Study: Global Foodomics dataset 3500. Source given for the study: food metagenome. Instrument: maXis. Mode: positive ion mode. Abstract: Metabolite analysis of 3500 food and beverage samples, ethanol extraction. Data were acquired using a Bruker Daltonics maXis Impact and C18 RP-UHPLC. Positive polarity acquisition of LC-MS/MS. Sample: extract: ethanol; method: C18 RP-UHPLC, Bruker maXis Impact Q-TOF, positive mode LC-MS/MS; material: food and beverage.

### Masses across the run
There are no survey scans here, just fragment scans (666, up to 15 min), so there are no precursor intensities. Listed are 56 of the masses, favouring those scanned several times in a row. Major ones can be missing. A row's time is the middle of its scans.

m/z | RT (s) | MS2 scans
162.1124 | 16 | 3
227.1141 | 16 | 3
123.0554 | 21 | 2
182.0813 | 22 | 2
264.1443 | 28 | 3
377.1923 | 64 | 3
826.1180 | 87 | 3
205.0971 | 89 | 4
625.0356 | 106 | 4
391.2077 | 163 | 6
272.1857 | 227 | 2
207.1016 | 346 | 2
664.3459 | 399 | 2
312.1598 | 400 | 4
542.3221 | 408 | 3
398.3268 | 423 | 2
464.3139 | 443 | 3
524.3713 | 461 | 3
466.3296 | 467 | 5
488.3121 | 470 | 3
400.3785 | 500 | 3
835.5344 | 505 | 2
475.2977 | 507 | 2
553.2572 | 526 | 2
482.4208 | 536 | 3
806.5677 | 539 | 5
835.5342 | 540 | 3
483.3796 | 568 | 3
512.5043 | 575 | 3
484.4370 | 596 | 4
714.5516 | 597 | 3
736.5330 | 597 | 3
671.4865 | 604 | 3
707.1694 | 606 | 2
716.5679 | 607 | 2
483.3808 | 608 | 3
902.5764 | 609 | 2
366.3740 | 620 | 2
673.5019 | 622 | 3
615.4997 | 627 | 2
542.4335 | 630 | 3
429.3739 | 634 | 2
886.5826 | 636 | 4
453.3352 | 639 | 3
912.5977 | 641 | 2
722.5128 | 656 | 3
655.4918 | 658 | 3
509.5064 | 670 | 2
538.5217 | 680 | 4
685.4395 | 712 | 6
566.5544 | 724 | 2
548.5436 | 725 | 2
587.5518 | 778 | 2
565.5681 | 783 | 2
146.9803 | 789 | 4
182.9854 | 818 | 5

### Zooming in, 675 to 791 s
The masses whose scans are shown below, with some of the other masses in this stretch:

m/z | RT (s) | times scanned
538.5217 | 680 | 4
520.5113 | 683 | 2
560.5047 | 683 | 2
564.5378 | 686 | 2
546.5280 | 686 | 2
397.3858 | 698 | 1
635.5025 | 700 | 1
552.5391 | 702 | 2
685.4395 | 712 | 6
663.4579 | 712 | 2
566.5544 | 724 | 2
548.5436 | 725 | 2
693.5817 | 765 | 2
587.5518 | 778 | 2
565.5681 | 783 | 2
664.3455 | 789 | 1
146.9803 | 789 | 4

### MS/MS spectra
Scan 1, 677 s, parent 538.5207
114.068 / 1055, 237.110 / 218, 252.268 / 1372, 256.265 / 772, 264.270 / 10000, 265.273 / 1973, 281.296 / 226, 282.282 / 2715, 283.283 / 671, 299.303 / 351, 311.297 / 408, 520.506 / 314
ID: The fragments point to ceramide: Cer 18:1;O2/16:0, C34H67NO3, [M+H]+.
Assigned peaks:
- 252.268 C17H34N+
- 256.265 C16H34NO+
- 264.270 C18H34N+

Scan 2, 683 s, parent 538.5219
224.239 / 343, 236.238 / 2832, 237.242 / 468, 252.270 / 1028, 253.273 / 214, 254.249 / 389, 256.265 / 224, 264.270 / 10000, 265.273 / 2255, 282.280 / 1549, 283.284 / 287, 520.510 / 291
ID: [M+H]+ of Cer 18:1;O2/16:0, C34H67NO3 (rule-based lipid annotation).
Assigned peaks:
- 236.238 C16H30N+
- 252.270 C17H34N+
- 264.270 C18H34N+
- 282.280 C18H36NO+

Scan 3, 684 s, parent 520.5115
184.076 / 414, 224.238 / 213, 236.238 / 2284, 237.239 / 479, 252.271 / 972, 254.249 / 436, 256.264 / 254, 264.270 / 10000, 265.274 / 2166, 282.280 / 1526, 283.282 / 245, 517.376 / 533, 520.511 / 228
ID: Appears at about the same time as scan 1, and together they fit one molecule, C34H67NO3, as [M+H]+ there and [M+H-H2O]+ here. Cer 18:1;O2/16:0, C34H67NO3, [M+H-H2O]+; ceramide by its class-specific fragments.
Assigned peaks:
- 236.238 C16H30N+
- 254.249 C16H32NO+
- 264.270 C18H34N+
- 282.280 C18H36NO+
- 520.511 C34H66NO2+ (precursor)

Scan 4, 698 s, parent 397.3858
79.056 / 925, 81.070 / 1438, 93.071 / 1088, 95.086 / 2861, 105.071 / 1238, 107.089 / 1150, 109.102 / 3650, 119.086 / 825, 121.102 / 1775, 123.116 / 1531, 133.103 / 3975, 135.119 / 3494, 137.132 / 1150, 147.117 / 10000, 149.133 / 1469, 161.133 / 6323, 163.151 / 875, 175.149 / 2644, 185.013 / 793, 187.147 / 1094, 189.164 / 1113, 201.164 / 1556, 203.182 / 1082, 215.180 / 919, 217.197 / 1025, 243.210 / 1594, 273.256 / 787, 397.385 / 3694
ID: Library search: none. No formula scored well. Fragments with one fitting formula: 161.133 C12H17+, 149.133 C11H17+, 147.117 C11H15+, 121.102 C9H13+, 119.086 C9H11+, 105.071 C8H9+, 95.086 C7H11+, 81.070 C6H9+.

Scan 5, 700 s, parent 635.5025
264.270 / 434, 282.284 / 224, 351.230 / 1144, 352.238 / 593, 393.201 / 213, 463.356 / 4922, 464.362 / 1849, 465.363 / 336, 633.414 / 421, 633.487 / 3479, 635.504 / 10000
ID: Ion formula probably C40H68NaO4+. Estimated probability 0.72.
Assigned peaks:
- 351.230 C22H32NaO2+
- 352.238 C22H33NaO2+•
- 463.356 C30H48NaO2+
- 635.504 C40H68NaO4+ (precursor)

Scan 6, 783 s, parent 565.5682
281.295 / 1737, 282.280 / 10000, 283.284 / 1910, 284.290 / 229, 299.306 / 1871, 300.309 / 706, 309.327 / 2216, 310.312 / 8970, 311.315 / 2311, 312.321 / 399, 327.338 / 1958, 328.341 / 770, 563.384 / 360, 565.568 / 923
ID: C36H73N2O2+; most likely C36H72N2O2 as [M+H]+. No structure assigned. Estimated probability 0.99. Likely class: Fatty Acyls.
Assigned peaks:
- 281.295 C18H37N2+
- 282.280 C18H36NO+
- 299.306 C18H39N2O+
- 309.327 C20H41N2+
- 310.312 C20H40NO+
- 327.338 C20H43N2O+
- 565.568 C36H73N2O2+ (precursor)
Chance of each structure for C36H72N2O2 [M+H]+:
- N-[2-(hexadecanoylamino)ethyl]octadecanamide, CCCCCCCCCCCCCCCCCC(=O)NCCNC(=O)CCCCCCCCCCCCCCC: 53%
- other: 47%

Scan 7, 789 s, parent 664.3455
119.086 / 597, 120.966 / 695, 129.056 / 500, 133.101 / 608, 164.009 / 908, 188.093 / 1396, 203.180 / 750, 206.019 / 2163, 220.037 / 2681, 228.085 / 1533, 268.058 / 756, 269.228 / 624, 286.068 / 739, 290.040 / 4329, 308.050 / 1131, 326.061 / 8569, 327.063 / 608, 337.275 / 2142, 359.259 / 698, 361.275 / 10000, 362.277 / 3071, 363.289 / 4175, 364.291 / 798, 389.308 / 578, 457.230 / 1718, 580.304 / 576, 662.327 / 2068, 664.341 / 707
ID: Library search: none. Ranked ion formulas (unconfirmed): C34H54N3O6S2+, score 0.11. Fragments with one fitting formula: 133.101 C10H13+, 119.086 C9H11+.

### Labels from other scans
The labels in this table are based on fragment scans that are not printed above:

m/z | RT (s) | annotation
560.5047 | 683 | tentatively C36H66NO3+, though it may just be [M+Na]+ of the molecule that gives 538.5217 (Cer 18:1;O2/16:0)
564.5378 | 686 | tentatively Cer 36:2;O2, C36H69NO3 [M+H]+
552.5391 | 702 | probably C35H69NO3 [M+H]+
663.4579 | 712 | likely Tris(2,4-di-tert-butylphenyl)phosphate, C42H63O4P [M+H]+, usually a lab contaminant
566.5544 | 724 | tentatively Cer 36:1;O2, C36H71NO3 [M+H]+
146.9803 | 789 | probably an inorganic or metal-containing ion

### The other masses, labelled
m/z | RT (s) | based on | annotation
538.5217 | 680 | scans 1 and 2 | Cer 18:1;O2/16:0, C34H67NO3 [M+H]+
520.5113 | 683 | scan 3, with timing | probably [M+H-H2O]+ of the molecule that gives 538.5217 (Cer 18:1;O2/16:0)
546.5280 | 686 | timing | probably [M+H-H2O]+ of the molecule that gives 564.5378 (tentatively Cer 36:2;O2)
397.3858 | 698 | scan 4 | unlabelled
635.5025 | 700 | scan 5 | tentatively C40H68NaO4+
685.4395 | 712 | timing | probably [M+Na]+ of the molecule that gives 663.4579 (likely Tris(2,4-di-tert-butylphenyl)phosphate), usually a lab contaminant
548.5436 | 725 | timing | probably [M+H-H2O]+ of the molecule that gives 566.5544 (tentatively Cer 36:1;O2)
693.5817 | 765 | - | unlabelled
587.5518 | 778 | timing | probably [M+Na]+ of the molecule that gives 565.5681 (C36H72N2O2)
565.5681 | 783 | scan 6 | probably C36H72N2O2 [M+H]+
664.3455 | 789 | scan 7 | unlabelled

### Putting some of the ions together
- At 680 s, 2 masses probably come from one molecule, Cer 18:1;O2/16:0 (C34H67NO3): 538.5217 [M+H]+ and 520.5113 [M+H-H2O]+.
- At 686 s, 2 masses probably come from one molecule, tentatively Cer 36:2;O2 (C36H69NO3): 564.5378 [M+H]+ and 546.5280 [M+H-H2O]+.
- At 712 s, 2 masses probably come from one molecule, likely Tris(2,4-di-tert-butylphenyl)phosphate (C42H63O4P), usually a lab contaminant: 663.4579 [M+H]+ and 685.4395 [M+Na]+.
- At 724 s, 2 masses probably come from one molecule, tentatively Cer 36:1;O2 (C36H71NO3): 566.5544 [M+H]+ and 548.5436 [M+H-H2O]+.
- At 783 s, 2 masses probably come from one molecule, C36H72N2O2: 565.5681 [M+H]+ and 587.5518 [M+Na]+.